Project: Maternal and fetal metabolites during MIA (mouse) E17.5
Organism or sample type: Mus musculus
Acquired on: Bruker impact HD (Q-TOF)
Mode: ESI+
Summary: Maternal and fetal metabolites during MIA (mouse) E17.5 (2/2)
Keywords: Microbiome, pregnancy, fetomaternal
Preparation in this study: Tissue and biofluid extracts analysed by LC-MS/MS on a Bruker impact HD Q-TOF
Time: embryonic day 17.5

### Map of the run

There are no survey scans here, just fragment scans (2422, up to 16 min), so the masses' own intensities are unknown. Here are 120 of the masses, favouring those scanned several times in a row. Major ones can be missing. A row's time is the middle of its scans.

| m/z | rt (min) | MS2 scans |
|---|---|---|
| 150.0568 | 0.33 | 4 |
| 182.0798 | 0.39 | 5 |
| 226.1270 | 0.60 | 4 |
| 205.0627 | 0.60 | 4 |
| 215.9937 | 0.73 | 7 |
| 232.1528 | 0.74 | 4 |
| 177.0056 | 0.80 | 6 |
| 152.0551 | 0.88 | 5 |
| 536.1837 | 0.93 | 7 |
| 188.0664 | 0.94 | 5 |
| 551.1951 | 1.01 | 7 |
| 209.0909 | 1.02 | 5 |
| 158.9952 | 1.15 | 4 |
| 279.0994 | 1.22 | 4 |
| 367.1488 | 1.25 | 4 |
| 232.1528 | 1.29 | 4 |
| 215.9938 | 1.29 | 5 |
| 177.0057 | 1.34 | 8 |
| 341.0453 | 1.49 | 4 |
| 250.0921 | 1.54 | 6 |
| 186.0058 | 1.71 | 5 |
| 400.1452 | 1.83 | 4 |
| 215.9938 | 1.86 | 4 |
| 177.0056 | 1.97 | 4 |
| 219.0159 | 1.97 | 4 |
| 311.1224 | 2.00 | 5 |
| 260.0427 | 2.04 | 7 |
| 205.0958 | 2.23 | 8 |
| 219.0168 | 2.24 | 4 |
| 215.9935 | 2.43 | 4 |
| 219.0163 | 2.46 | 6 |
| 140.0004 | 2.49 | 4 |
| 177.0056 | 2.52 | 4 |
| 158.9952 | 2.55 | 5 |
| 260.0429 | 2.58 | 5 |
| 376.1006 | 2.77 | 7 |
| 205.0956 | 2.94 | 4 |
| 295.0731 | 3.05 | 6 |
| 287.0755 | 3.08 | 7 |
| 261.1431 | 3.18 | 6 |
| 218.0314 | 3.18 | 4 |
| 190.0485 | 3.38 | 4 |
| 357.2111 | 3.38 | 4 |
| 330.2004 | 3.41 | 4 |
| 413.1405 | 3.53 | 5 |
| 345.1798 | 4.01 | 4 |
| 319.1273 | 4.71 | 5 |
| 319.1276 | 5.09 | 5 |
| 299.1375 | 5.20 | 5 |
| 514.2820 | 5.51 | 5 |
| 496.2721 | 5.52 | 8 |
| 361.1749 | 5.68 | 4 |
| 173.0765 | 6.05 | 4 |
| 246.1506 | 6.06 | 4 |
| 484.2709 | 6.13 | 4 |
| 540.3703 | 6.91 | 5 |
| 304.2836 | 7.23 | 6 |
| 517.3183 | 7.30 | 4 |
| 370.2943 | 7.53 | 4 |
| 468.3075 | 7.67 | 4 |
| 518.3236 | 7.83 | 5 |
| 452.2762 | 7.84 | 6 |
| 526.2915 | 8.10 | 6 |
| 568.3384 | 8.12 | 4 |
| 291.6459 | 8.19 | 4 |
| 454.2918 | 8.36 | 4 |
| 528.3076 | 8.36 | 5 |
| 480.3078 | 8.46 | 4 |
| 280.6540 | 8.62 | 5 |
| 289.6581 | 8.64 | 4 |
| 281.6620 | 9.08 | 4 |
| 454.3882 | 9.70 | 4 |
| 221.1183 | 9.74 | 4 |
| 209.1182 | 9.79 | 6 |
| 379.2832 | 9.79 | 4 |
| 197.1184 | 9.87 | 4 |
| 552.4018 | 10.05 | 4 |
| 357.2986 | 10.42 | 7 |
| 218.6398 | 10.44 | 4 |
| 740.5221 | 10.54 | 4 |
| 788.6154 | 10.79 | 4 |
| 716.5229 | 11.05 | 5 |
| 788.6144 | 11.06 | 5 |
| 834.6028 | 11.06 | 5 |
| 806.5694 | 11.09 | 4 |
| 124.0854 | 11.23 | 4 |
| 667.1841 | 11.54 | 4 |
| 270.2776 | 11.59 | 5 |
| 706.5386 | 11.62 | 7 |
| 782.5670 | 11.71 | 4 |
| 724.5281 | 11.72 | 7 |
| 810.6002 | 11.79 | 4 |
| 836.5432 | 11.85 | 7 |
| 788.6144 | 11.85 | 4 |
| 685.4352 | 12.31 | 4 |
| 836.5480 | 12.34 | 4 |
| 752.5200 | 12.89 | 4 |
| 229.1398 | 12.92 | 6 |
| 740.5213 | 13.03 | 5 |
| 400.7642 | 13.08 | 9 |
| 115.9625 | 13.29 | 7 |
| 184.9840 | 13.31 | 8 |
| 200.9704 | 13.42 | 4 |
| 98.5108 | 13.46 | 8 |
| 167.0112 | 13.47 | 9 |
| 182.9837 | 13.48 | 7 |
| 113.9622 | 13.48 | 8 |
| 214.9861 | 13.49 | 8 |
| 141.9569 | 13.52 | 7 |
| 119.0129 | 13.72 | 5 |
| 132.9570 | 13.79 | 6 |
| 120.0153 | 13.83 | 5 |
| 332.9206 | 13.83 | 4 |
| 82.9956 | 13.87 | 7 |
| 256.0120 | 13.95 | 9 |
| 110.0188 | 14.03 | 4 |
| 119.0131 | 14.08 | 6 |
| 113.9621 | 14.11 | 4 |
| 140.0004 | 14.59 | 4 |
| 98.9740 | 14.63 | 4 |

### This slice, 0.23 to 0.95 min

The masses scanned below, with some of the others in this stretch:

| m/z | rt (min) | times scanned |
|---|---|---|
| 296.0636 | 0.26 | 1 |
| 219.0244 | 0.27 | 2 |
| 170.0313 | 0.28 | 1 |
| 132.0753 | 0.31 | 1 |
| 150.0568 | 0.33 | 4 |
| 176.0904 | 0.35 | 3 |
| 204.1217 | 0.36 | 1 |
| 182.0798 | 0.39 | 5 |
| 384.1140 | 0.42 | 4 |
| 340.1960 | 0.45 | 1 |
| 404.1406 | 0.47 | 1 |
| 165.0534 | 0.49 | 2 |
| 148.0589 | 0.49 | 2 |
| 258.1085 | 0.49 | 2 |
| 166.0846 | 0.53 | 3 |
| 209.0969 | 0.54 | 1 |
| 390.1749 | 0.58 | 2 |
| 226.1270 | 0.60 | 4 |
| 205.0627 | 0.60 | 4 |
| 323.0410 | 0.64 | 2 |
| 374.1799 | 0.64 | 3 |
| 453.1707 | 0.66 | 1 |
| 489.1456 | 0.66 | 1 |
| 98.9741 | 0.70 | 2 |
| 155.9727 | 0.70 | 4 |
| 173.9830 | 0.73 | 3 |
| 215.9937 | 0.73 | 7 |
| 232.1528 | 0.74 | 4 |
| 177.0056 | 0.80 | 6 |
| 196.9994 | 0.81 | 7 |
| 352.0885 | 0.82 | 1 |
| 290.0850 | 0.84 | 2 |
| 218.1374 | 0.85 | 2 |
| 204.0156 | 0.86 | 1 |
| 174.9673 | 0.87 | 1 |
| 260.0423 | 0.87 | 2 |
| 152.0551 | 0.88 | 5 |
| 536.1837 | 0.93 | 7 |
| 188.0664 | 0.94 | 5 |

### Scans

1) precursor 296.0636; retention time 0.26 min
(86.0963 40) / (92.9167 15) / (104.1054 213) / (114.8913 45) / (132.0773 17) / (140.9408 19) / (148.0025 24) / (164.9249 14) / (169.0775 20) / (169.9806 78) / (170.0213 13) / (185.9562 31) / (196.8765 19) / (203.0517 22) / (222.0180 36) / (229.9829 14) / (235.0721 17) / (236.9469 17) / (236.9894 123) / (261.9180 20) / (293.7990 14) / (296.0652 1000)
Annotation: Neutral losses: C3H9N to 236.9894. Likely Glycero-3-phosphocholine, C[N+](C)(C)CCOP(=O)([O-])OCC(O)CO (C8H20NO6P, [M+K]+). (p = 0.86). Likely class: Glycerophospholipids. This scan alone may not settle the call.
Chance of each structure for C8H20NO6P [M+K]+: Glycero-3-phosphocholine, C[N+](C)(C)CCOP(=O)([O-])OCC(O)CO (0.86); other (0.14)

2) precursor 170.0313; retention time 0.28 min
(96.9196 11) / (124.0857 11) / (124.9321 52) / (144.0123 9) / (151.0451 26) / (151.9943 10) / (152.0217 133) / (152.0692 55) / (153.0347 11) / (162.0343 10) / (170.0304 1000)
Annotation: [M+K]+ of C4H9N3O2; best candidate, uncertain: Creatine, CN(CC(=O)O)C(=N)N. Another ion of the same compound would help confirm this. (p = 0.60)

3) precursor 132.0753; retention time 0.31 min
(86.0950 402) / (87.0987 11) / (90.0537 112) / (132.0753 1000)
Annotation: Comes out with scan 2, and the two masses fit one molecule, C4H9N3O2, as [M+K]+ there and [M+H]+ here. So this ion is probably C4H10N3O2+.

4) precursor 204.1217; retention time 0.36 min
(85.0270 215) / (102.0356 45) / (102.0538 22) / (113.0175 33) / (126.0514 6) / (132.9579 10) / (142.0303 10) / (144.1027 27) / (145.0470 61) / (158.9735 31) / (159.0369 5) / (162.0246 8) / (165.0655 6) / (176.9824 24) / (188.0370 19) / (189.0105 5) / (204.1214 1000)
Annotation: Neutral losses: C3H9N to 145.0470. Ion formula C9H18NO4+; adduct and structure open. This scan alone may not settle the call. (p = 0.98)

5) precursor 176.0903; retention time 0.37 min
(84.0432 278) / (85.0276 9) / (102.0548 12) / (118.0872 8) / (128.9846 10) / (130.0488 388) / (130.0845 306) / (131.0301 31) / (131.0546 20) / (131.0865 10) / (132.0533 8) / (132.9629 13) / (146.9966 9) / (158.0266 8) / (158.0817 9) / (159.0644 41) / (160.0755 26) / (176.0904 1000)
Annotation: Neutral losses: CH2O2 to 130.0845, C2H6O to 130.0488. Assigned product ions: 130.0845 C6H12NO2+, 130.0488 C5H8NO3+. Likely Poly(gamma-ethyl L-glutamate), CCOC(=O)CCC(N)C(=O)O (C7H13NO4, [M+H]+). (p = 0.76). Likely class: Carboxylic acids and derivatives.
Chance of each structure for C7H13NO4 [M+H]+: Poly(gamma-ethyl L-glutamate), CCOC(=O)CCC(N)C(=O)O (0.76); other (0.24)

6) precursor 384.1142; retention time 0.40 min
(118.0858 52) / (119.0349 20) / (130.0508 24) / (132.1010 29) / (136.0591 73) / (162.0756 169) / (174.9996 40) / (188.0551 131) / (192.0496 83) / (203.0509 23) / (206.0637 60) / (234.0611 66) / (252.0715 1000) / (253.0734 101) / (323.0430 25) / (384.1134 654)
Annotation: Tentative: S-N6-succinyladenosine (C14H17N5O8, [M+H]+), O=C(O)CC(Nc1ncnc2c1ncn2C1OC(CO)C(O)C1O)C(=O)O, or a close isomer.

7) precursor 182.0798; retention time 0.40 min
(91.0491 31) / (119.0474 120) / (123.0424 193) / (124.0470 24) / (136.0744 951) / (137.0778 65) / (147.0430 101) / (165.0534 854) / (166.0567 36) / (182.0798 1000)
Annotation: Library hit: Tyrosine; C9H11NO3; [M+H]+; NC(Cc1ccc(O)cc1)C(=O)O. Regioisomers cannot be ruled out by MS2. Belongs to Carboxylic acids and derivatives.

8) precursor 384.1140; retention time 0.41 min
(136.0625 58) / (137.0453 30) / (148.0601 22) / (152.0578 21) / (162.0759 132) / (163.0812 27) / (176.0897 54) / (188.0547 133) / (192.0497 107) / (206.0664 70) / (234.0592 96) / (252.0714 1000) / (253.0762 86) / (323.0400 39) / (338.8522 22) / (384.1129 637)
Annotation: [M+H]+ of C14H17N5O8. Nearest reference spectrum S-N6-succinyladenosine, O=C(O)CC(Nc1ncnc2c1ncn2C1OC(CO)C(O)C1O)C(=O)O; the fit is partial, so an isomer is as likely.

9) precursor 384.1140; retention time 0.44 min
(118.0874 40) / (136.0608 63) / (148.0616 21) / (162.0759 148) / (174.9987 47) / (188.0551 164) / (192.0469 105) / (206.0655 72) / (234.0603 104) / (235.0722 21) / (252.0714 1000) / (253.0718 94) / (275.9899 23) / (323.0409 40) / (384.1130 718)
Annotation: [M+H]+ of C14H17N5O8. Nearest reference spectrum S-N6-succinyladenosine, c12ncn(C3OC(CO)C(O)C3O)c1ncnc2NC(CC(=O)O)C(=O)O; the fit is partial, so an isomer is as likely.

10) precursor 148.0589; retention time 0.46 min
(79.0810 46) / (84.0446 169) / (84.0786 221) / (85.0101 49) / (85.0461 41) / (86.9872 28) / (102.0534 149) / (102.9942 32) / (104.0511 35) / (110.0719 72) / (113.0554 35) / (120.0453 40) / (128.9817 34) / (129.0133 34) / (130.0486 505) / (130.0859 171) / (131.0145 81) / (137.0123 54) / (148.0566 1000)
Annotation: Neutral losses: H2O to 130.0486, CH2O2 to 102.0534. Low-mass fragments fit 130.0486 C5H8NO3+, 102.0534 C4H8NO2+, 84.0446 C4H6NO+.

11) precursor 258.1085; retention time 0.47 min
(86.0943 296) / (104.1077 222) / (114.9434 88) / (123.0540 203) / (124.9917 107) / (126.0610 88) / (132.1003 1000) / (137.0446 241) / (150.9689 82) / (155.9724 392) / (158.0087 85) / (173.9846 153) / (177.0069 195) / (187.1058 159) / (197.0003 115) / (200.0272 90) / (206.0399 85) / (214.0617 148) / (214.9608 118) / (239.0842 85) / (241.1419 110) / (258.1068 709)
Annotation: Best ion formula, uncertain: C8H21NO6P+. This scan alone may not settle the call.

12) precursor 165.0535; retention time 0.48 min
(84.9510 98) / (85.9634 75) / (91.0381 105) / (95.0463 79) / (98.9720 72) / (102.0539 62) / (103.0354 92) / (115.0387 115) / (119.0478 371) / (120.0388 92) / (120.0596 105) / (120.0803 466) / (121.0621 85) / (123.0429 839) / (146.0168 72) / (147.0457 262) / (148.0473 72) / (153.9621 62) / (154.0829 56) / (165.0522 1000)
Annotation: Neutral losses: C2H2O to 123.0429, CO2 to 121.0621, CH2O2 to 119.0478. Low-mass fragments fit 115.0387 C5H7O3+, 102.0539 C4H8NO2+.

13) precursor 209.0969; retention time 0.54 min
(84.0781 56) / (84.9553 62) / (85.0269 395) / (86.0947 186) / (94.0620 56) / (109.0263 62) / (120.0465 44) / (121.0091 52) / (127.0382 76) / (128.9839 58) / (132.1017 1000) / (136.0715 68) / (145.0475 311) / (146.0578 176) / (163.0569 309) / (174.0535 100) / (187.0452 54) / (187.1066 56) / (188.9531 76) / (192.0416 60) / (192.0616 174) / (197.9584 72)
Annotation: Low-mass fragments fit 132.1017 C6H14NO2+.

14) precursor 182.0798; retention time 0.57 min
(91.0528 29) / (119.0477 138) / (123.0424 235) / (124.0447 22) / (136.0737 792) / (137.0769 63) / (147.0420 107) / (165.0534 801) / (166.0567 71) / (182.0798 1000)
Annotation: Fragment formulas: 165.0534 C9H9O3+, 147.0420 C9H7O2+, 136.0737 C8H10NO+, 123.0424 C7H7O2+, 119.0477 C8H7O+. Neutral formula C9H11NO3 ([M+H]+); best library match Tyrosine, SMILES NC(Cc1ccc(O)cc1)C(=O)O. Belongs to Carboxylic acids and derivatives.

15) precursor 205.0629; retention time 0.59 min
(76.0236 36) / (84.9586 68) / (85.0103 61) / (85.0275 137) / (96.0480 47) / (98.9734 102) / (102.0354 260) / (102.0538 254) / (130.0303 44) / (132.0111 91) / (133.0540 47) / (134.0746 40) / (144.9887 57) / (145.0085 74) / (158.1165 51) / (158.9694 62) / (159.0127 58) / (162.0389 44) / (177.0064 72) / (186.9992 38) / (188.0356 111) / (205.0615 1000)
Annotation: Neutral losses: NH3 to 188.0356, C2H5NO2 to 130.0303. Best ion formula, uncertain: C7H13N2O3S+. This scan alone may not settle the call.

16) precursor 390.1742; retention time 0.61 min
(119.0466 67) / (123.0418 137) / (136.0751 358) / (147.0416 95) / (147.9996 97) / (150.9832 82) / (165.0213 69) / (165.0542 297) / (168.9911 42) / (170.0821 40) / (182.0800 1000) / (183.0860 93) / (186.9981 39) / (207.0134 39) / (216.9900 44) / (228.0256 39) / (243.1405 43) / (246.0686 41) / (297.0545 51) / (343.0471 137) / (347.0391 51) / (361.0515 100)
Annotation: Best ion formula, uncertain: C17H28NO9+. (p = 0.56)

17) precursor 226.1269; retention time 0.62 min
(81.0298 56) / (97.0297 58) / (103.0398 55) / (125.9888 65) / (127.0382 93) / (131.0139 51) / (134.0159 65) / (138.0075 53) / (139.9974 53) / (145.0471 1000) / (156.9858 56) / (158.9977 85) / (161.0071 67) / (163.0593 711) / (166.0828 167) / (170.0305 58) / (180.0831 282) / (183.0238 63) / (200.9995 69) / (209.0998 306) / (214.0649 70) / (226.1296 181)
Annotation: Neutral losses: NH3 to 209.0998, C2H6O to 180.0831. Best ion formula, uncertain: C8H20NO6+. (p = 0.58).
Chance of each structure for C8H16O6 [M+NH4]+: Eleutheroside C, CCOC1OC(CO)C(O)C(O)C1O (0.43); other (0.57)

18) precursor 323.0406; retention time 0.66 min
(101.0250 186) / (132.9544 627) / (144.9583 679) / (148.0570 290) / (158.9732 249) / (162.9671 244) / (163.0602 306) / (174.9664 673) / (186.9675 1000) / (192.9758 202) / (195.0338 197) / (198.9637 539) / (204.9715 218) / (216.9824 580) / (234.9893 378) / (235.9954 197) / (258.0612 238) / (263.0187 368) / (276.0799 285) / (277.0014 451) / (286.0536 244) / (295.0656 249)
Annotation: Neutral losses: C2H4O2 to 263.0187.

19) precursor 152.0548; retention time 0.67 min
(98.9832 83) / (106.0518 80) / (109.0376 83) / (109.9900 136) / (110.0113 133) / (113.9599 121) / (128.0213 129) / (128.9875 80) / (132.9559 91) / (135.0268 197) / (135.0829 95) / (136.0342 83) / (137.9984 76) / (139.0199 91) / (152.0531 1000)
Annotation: Neutral losses: NH3 to 135.0268. Best ion formula, uncertain: C4H10NO5+.

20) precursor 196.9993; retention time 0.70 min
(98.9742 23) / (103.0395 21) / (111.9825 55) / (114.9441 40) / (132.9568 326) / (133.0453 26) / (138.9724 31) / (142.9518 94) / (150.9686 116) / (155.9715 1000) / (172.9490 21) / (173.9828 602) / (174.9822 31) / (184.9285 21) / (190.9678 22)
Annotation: Likely inorganic or metal-containing ion. (p = 0.80)

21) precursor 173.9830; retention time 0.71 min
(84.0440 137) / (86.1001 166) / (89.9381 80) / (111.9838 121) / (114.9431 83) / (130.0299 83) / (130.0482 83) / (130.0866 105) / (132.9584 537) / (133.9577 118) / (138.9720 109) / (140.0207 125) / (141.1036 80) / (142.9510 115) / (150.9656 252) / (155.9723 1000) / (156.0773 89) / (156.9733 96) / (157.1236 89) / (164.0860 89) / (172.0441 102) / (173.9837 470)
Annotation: Likely inorganic or metal-containing ion. This scan alone may not settle the call. (p = 0.74)

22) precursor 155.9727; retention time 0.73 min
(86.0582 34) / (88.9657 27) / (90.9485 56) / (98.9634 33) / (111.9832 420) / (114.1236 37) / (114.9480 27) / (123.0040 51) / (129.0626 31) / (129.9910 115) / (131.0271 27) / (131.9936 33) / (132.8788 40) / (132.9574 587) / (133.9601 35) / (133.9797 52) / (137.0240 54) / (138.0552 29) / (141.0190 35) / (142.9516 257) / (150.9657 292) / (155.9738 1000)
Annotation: Likely inorganic or metal-containing ion. (p = 0.80)

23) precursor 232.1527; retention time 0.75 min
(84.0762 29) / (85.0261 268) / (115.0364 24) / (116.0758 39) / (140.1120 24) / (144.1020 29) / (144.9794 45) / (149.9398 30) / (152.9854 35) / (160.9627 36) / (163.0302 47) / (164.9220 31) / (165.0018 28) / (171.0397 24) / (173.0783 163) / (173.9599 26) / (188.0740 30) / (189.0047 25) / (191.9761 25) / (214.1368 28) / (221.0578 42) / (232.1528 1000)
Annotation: Neutral losses: C3H9N to 173.0783. Best ion formula, uncertain: C11H22NO4+.

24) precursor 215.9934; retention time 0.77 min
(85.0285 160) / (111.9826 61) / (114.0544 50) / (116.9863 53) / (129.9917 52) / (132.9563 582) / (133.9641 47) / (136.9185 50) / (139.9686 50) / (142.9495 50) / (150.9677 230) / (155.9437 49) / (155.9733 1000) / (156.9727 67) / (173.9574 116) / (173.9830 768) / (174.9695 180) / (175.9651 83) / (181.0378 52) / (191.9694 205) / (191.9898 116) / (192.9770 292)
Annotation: Likely inorganic or metal-containing ion. (p = 0.80)

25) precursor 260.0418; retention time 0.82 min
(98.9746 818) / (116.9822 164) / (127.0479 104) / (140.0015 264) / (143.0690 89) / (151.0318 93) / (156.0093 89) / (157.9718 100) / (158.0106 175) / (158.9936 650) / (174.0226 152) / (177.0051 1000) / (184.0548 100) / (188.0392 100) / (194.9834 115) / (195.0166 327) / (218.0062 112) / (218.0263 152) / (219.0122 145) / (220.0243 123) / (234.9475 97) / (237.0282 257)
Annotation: Reads as calcium adduct ion (CaC8H14NO6+). (p = 0.95)

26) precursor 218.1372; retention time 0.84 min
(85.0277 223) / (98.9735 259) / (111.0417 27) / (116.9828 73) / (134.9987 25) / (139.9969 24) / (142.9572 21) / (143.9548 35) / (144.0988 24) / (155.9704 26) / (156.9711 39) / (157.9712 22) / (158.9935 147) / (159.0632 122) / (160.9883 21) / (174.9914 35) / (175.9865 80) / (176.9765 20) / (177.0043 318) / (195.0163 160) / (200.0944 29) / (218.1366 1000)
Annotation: Neutral losses: C3H9N to 159.0632. Best ion formula, uncertain: C10H20NO4+. This scan alone may not settle the call.

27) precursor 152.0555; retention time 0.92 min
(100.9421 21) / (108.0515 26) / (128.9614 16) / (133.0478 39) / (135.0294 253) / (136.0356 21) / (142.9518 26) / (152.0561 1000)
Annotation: Ion formula C5H6N5O+; adduct and structure open. (p = 0.96)

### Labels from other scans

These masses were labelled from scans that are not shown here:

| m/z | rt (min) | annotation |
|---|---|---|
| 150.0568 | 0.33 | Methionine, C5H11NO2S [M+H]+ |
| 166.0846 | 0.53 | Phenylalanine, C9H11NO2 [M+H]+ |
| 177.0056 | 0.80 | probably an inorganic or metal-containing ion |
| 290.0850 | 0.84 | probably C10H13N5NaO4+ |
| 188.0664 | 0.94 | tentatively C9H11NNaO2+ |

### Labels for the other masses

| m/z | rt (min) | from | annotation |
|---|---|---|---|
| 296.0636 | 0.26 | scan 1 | likely Glycero-3-phosphocholine, C8H20NO6P [M+K]+ |
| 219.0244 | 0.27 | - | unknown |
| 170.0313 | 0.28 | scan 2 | tentatively Creatine, C4H9N3O2 [M+K]+ |
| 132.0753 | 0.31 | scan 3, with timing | probably [M+H]+ of the molecule that gives 170.0313 (tentatively Creatine) |
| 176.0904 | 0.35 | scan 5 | likely Poly(gamma-ethyl L-glutamate), C7H13NO4 [M+H]+ |
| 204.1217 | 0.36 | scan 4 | probably C9H18NO4+ |
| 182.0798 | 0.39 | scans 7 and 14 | putatively Tyrosine, C9H11NO3 [M+H]+ |
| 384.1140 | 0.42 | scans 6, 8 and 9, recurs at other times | tentatively S-N6-succinyladenosine or an isomer, C14H17N5O8 [M+H]+ (perhaps background, or a peak's tail) |
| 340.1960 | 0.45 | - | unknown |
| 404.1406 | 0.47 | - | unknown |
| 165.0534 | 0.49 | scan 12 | unknown |
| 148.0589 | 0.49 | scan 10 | unknown |
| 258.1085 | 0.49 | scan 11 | tentatively C8H21NO6P+ |
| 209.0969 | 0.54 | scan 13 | unknown |
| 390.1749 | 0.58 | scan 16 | tentatively C17H28NO9+ |
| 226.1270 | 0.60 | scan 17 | tentatively C8H20NO6+ |
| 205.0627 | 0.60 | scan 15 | tentatively C7H13N2O3S+ |
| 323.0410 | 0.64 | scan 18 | unknown |
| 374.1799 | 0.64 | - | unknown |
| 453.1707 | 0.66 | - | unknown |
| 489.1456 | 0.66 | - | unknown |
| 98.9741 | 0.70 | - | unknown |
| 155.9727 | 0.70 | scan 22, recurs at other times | probably an inorganic or metal-containing ion (perhaps background, or a peak's tail) |
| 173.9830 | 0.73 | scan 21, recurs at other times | probably an inorganic or metal-containing ion (perhaps background, or a peak's tail) |
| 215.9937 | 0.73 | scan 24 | probably an inorganic or metal-containing ion |
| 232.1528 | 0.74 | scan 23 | tentatively C11H22NO4+ |
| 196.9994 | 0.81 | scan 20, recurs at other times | probably an inorganic or metal-containing ion (perhaps background, or a peak's tail) |
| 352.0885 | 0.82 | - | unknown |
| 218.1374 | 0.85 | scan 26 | tentatively C10H20NO4+ |
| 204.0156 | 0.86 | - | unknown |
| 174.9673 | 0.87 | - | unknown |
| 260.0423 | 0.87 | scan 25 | probably a calcium adduct ion |
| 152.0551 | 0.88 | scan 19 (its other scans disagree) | tentatively C4H10NO5+ |
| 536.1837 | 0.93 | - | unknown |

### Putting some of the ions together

- At 0.28 min, 2 masses probably come from one molecule, tentatively Creatine (C4H9N3O2): 170.0313 [M+K]+ and 132.0753 [M+H]+.